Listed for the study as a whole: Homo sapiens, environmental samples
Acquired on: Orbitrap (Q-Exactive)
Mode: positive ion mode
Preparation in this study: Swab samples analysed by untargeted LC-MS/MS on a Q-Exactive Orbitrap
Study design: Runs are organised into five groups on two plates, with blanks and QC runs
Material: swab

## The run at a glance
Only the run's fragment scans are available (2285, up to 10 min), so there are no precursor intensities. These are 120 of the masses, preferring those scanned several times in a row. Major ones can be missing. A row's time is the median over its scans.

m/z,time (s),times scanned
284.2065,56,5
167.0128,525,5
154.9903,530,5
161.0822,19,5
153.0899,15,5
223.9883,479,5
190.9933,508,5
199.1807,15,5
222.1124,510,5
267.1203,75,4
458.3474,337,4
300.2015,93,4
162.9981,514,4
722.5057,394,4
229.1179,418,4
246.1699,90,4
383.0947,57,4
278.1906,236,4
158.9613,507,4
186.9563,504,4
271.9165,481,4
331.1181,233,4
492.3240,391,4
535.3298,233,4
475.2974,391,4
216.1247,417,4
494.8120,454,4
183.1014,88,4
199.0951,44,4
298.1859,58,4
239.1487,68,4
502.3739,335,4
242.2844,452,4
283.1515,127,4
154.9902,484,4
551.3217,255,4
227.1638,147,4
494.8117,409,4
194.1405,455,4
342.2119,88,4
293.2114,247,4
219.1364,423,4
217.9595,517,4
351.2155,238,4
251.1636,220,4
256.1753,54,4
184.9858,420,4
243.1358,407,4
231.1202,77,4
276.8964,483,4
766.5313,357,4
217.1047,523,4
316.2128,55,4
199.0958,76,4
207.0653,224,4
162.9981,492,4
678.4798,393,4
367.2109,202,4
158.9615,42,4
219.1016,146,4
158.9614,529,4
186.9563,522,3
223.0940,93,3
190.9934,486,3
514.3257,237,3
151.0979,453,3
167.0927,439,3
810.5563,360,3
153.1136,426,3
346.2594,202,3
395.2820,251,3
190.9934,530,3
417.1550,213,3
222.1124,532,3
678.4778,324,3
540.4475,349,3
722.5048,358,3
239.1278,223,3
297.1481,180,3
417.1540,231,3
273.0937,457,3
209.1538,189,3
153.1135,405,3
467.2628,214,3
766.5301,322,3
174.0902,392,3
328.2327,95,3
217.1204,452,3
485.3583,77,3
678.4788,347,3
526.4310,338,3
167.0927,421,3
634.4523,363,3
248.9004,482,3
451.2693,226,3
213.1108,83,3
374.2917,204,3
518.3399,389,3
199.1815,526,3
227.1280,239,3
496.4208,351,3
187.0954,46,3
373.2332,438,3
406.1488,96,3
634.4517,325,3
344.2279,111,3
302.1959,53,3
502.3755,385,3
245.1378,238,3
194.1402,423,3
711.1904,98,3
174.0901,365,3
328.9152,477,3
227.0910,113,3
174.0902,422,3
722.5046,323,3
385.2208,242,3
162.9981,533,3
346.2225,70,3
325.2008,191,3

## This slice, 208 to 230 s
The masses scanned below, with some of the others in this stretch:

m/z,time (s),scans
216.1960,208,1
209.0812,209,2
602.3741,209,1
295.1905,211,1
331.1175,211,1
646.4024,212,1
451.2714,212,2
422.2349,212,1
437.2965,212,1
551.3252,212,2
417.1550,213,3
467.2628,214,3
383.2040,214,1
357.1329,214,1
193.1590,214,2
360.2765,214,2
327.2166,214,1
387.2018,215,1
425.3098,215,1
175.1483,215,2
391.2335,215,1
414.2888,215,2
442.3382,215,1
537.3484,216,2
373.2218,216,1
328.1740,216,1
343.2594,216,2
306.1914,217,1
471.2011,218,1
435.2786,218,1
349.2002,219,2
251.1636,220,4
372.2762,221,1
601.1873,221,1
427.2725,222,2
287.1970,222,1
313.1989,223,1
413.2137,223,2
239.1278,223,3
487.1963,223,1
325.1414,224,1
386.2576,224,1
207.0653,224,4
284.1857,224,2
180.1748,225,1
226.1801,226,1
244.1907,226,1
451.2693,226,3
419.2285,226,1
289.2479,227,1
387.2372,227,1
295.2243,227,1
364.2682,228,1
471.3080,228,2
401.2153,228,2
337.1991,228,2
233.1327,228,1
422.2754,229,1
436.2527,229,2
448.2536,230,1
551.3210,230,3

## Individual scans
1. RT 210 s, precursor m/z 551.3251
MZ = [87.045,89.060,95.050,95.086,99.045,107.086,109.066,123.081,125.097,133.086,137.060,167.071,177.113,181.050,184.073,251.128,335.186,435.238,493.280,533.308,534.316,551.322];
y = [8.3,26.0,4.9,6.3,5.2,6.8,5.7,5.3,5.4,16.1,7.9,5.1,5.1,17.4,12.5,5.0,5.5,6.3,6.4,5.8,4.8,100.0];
By mass alone: 107.086 C8H11+, 99.045 C5H7O2+, 95.086 C7H11+, 89.060 C4H9O2+, 87.045 C4H7O2+. No confident formula. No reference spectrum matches.

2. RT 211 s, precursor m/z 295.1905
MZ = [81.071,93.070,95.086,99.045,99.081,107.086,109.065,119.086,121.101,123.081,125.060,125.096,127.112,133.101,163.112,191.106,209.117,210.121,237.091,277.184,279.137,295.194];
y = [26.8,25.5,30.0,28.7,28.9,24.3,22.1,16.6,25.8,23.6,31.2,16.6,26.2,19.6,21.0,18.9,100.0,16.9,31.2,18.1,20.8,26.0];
Fragments: 209.117 C12H17O3+, 125.060 C7H9O2+, 99.081 C6H11O+, 99.045 C5H7O2+, 95.086 C7H11+, 81.071 C6H9+. Likely formula C17H26O4 ([M+H]+, ion C17H27O4+). Estimated probability 0.88.

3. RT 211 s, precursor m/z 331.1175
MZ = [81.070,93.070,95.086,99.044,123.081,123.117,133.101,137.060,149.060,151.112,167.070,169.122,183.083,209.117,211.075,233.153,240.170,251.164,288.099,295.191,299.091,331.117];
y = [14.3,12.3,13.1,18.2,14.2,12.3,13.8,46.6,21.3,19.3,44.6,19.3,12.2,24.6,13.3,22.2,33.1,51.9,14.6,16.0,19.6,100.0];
Precursor loses CH4O to 299.091. The ion is C18H19O6+. A better scan would help confirm this. Estimated probability 0.91.

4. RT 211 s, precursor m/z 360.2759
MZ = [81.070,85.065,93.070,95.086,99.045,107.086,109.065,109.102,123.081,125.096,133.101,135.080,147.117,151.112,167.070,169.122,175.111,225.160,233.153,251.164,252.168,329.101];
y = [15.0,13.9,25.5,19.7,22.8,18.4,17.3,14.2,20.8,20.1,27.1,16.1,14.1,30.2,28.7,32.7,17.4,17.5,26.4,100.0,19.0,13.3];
By mass alone: 151.112 C10H15O+, 107.086 C8H11+, 99.045 C5H7O2+, 95.086 C7H11+, 93.070 C7H9+. Formula candidates: C19H38NO5+, score 0.22. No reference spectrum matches.

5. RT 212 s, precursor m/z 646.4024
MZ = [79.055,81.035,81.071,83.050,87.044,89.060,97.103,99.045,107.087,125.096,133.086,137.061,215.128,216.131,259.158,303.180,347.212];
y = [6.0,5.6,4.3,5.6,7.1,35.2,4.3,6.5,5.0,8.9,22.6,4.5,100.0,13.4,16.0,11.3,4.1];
Likely formula C29H56O14 ([M+NH4]+, ion C29H60NO14+). Estimated probability 0.94.
Ranked candidates for C29H56O14 [M+NH4]+:
- O=C(O)CCCCCCCC(=O)OCCOCCOCCOCCOCCOCCOCCOCCOCCOCCO (in silico) (0.16)
- none of these (0.84)

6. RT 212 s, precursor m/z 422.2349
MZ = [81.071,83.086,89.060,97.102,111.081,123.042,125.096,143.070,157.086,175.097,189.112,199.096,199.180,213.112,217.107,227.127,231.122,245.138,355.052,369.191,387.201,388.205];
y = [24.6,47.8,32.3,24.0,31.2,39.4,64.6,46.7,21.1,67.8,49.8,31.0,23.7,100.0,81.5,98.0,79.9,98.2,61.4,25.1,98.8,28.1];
By mass alone: 143.070 C7H11O3+, 111.081 C7H11O+, 89.060 C4H9O2+, 83.086 C6H11+, 81.071 C6H9+. No confident formula. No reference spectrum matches.

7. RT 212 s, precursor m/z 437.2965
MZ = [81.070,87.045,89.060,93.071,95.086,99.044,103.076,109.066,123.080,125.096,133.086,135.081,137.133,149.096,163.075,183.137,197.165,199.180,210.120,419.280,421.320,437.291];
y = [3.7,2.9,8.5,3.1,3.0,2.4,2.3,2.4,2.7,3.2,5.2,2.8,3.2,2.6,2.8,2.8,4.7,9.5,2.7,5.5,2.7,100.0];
By mass alone: 137.133 C10H17+, 95.086 C7H11+, 93.071 C7H9+, 89.060 C4H9O2+, 81.070 C6H9+. No confident formula. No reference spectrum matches.

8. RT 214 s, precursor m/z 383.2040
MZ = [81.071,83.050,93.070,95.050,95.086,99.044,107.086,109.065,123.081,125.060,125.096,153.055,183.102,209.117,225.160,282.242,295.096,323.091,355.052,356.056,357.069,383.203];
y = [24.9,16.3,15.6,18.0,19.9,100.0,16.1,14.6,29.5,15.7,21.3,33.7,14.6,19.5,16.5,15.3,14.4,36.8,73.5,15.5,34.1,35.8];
Best ion formula, uncertain: C18H32NaO7+. Another ion of the same compound would help confirm this. Estimated probability 0.61.

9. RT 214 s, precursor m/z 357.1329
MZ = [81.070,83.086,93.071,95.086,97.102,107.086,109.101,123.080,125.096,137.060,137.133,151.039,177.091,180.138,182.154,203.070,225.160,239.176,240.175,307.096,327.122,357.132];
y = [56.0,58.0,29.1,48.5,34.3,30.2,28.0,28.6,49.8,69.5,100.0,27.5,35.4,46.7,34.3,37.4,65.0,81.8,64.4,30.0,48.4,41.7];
Precursor loses CH2O to 327.122. Best ion formula, uncertain: C20H21O6+. Estimated probability 0.60.

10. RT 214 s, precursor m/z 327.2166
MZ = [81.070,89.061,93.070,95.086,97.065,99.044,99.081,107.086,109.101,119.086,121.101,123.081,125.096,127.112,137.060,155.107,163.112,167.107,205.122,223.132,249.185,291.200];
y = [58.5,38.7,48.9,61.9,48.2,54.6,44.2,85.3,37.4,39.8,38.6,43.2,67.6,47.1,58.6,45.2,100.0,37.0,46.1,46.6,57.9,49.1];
Likely formula C18H30O5 ([M+H]+, ion C18H31O5+). Estimated probability 0.81.

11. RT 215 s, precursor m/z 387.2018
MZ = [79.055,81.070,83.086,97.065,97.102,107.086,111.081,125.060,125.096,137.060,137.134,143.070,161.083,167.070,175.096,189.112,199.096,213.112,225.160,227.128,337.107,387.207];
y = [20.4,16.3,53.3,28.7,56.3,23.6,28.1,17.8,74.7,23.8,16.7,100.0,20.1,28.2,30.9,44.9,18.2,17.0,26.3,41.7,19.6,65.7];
Formula candidates: C19H31O8+, score 0.72. Assuming C19H31O8+: peaks explained: 189.112 C9H17O4+, 143.070 C7H11O3+, 97.102 C7H13+, 83.086 C6H11+. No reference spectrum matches.

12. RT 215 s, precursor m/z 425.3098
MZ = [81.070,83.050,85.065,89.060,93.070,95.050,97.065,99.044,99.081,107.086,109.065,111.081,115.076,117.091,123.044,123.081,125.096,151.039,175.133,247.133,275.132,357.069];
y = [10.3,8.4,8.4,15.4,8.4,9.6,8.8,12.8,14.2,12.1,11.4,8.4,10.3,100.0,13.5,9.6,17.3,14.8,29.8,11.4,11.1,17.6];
[M+H]+ of C21H44O8; probably PPG (7), CC(O)COC(C)COC(C)COC(C)COC(C)COC(C)COC(C)CO or a near isomer. Estimated probability 0.76.
Ranked candidates for C21H44O8 [M+H]+:
- PPG (7), CC(O)COC(C)COC(C)COC(C)COC(C)COC(C)COC(C)CO (0.33)
- OCCCOCCCOCCCOCCCOCCCOCCCOCCCO (0.05)
- CC(O)COCC(C)OCC(C)OCC(C)OCC(C)OCC(C)OCC(C)O (0.04)
- none of these (0.58)

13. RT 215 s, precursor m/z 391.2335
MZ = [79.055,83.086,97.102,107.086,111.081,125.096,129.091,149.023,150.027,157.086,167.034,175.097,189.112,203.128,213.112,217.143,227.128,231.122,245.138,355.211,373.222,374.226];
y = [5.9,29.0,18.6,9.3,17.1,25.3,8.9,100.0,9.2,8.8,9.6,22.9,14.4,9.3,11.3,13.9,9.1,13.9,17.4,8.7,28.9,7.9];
Precursor loses H2O to 373.222. Best ion formula, uncertain: C19H35O8+.

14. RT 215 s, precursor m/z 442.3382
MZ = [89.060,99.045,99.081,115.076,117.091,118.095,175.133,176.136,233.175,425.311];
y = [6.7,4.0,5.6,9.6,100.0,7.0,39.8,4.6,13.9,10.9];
Assigned ions: 233.175 C12H25O4+, 175.133 C9H19O3+, 117.091 C6H13O2+. [M+NH4]+ of C21H44O8; probably PPG (7), CC(O)COC(C)COC(C)COC(C)COC(C)COC(C)COC(C)CO or a near isomer. Estimated probability 0.81.
Ranked candidates for C21H44O8 [M+NH4]+:
- PPG (7), CC(O)COC(C)COC(C)COC(C)COC(C)COC(C)COC(C)CO (0.44)
- OCCCOCCCOCCCOCCCOCCCOCCCOCCCO (0.10)
- CC(O)COCC(C)OCC(C)OCC(C)OCC(C)OCC(C)OCC(C)O (0.07)
- none of these (0.39)

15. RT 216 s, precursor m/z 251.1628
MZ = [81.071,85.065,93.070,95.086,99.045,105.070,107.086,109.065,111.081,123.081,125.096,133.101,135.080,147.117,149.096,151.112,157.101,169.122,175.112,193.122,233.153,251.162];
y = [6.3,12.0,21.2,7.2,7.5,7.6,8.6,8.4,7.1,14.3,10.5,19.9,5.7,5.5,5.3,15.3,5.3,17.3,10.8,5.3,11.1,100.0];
Precursor loses H2O to 233.153. By mass alone: 169.122 C10H17O2+, 151.112 C10H15O+, 107.086 C8H11+, 93.070 C7H9+, 85.065 C5H9O+. Formula candidates: C15H23O3+, score 0.85. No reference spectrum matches.

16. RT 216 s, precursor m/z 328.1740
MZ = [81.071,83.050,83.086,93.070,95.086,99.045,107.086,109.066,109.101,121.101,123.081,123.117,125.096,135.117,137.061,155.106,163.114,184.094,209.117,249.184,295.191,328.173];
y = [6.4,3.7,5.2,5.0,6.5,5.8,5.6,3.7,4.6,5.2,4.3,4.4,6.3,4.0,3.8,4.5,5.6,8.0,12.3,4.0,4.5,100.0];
Likely formula C14H27NO6 ([M+Na]+, ion C14H27NNaO6+). Another ion of the same compound would help confirm this. Estimated probability 0.74.

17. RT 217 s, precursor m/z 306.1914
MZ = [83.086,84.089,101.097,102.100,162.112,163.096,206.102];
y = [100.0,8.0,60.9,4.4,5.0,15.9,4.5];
Elutes with scan 16, and together they fit one molecule, C14H27NO6, as [M+Na]+ there and [M+H]+ here. So this ion is probably C14H28NO6+.

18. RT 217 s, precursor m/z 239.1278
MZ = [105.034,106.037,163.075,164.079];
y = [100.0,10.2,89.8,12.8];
Likely formula C13H18O4 ([M+H]+, ion C13H19O4+). Estimated probability 0.96. Likely class: Benzene and substituted derivatives.

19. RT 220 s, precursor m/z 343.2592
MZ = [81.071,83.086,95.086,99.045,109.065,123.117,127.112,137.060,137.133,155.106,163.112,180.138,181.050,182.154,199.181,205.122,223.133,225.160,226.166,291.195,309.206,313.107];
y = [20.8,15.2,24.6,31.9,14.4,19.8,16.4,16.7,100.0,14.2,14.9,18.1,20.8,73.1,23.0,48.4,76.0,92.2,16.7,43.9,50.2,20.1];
By mass alone: 137.133 C10H17+, 123.117 C9H15+, 99.045 C5H7O2+, 95.086 C7H11+, 81.071 C6H9+. Formula candidates: C18H35N2O4+, score 0.10. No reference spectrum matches.

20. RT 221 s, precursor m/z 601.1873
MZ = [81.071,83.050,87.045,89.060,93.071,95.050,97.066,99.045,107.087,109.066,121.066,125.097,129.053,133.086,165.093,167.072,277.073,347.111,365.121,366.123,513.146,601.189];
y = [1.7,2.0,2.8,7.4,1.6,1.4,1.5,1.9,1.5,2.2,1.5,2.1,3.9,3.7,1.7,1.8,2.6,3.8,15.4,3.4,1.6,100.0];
Tentatively O=C(OCCOCCO)c1ccccc1C(=O)OCCOCCOC(=O)c1ccccc1C(=O)OCCOCCO (C28H34O13, [M+Na]+). A better scan would help confirm this. Estimated probability 0.53.
Ranked candidates for C28H34O13 [M+Na]+:
- O=C(OCCOCCO)c1ccccc1C(=O)OCCOCCOC(=O)c1ccccc1C(=O)OCCOCCO (0.53)
- none of these (0.47)

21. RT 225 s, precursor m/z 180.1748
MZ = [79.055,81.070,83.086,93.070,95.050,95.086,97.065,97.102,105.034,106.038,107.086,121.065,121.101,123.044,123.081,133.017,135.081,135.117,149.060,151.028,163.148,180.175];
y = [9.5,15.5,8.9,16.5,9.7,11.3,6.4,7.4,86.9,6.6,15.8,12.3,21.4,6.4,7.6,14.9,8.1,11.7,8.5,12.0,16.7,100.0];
Precursor loses NH3 to 163.148, C2H7N to 135.117, C3H9N to 121.101. The ion is C12H22N+. May be an in-source fragment.

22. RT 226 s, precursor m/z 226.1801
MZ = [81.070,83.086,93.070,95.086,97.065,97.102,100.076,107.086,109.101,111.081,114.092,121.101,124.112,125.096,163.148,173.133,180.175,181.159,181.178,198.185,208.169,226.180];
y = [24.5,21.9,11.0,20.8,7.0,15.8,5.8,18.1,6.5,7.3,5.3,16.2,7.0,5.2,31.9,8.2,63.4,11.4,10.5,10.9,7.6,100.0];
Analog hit: Brassylic acid | O=C(O)CCCCCCCCCCCC(=O)O | [M+H-H2O]+ | delta -0.9840 | +HN -O. That gives C13H24NO2+. Likely change: O replaced by NH (such as acid to amide). Treat the relationship as a lead only.

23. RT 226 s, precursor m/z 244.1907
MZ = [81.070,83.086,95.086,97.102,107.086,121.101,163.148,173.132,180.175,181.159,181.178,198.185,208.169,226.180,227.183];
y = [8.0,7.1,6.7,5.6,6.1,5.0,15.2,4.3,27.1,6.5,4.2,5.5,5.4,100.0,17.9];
Assigned ions: 226.180 C13H24NO2+, 180.175 C12H22N+, 163.148 C12H19+. Likely formula C13H25NO3 ([M+H]+, ion C13H26NO3+). Estimated probability 0.97.
Ranked candidates for C13H25NO3 [M+H]+:
- 13-amino-13-oxotridecanoic acid, NC(=O)CCCCCCCCCCCC(=O)O (in silico) (0.21)
- none of these (0.79)

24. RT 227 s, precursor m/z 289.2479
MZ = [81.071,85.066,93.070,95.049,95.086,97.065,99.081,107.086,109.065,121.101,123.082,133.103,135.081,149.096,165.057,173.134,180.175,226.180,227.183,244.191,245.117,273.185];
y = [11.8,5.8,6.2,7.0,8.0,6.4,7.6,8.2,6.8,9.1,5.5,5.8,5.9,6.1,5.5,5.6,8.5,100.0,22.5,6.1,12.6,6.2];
By mass alone: 99.081 C6H11O+, 81.071 C6H9+. Formula candidates: C15H33N2O3+, score 0.27. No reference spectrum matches.

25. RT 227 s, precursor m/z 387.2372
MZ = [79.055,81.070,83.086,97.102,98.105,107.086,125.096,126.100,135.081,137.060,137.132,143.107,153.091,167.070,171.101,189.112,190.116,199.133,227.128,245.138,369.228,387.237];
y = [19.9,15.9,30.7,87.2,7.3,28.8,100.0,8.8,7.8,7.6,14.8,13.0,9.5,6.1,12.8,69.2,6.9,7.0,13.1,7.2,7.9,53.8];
Peaks explained: 189.112 C9H17O4+, 97.102 C7H13+. The ion is C20H35O7+. Estimated probability 0.97.

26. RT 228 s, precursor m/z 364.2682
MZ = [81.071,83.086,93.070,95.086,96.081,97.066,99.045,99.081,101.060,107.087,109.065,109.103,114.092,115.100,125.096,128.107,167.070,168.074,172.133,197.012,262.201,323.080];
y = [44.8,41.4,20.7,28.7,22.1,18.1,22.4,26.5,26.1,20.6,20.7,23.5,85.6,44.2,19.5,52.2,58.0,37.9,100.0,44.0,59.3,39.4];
By mass alone: 172.133 C9H18NO2+, 128.107 C7H14NO+, 114.092 C6H12NO+, 83.086 C6H11+, 81.071 C6H9+. Formula candidates: C18H38NO6+, score 0.42. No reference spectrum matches.

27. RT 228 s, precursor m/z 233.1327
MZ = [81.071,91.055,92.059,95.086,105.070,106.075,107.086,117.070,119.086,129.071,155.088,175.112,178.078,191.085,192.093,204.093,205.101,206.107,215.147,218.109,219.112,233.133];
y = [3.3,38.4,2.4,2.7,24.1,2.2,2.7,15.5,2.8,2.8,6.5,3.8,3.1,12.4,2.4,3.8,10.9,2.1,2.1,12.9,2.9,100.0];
Fragment formulas: 105.070 C8H9+, 91.055 C7H7+. The ion is C18H17+. Estimated probability 1.00.

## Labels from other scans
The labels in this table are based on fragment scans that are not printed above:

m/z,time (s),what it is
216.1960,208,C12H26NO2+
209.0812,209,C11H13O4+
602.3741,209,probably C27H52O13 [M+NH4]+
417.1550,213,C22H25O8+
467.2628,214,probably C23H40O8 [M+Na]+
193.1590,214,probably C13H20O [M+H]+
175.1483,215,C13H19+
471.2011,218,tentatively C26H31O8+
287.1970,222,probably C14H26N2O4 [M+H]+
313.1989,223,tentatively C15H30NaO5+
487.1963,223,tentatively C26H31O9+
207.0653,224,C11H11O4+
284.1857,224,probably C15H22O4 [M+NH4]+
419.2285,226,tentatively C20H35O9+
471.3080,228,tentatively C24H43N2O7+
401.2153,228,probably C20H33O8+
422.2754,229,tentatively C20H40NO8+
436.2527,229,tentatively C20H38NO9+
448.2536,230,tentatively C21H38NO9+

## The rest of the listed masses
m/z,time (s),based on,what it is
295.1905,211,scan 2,probably C17H26O4 [M+H]+
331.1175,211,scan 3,probably C18H19O6+
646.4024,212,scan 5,probably C29H56O14 [M+NH4]+
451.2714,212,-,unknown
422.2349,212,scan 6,unknown
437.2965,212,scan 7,unknown
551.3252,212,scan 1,unknown
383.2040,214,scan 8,tentatively C18H32NaO7+
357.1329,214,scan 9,tentatively C20H21O6+
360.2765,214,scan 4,unknown
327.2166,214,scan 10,probably C18H30O5 [M+H]+
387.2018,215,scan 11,unknown
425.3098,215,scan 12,"likely PPG (7) or an isomer, C21H44O8 [M+H]+, usually a lab contaminant"
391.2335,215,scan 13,tentatively C19H35O8+
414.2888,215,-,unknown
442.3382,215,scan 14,"likely PPG (7) or an isomer, C21H44O8 [M+NH4]+, usually a lab contaminant"
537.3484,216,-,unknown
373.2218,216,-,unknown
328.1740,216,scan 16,probably C14H27NO6 [M+Na]+
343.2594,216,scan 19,unknown
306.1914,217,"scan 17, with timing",probably [M+H]+ of the molecule that gives 328.1740 (C14H27NO6)
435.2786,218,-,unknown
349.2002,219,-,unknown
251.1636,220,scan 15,unknown
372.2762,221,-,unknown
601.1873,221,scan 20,"tentatively O=C(OCCOCCO)c1ccccc1C(=O)OCCOCCOC(=O)c1ccccc1C(=O)OCCOCCO, C28H34O13 [M+Na]+, usually a lab contaminant"
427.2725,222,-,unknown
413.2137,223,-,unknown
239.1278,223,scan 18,probably C13H18O4 [M+H]+
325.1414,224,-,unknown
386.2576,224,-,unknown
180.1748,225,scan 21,probably C12H22N+
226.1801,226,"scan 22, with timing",probably [M+H-H2O]+ of the molecule that gives 244.1907 (C13H25NO3)
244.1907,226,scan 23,probably C13H25NO3 [M+H]+
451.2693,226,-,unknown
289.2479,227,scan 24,unknown
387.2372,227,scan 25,C20H35O7+
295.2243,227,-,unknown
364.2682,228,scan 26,unknown
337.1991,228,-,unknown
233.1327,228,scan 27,C18H17+
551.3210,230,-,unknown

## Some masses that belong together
- At 216 s, 2 masses probably come from one molecule, C14H27NO6: 328.1740 [M+Na]+ and 306.1914 [M+H]+.
- At 226 s, 2 masses probably come from one molecule, C13H25NO3: 244.1907 [M+H]+ and 226.1801 [M+H-H2O]+.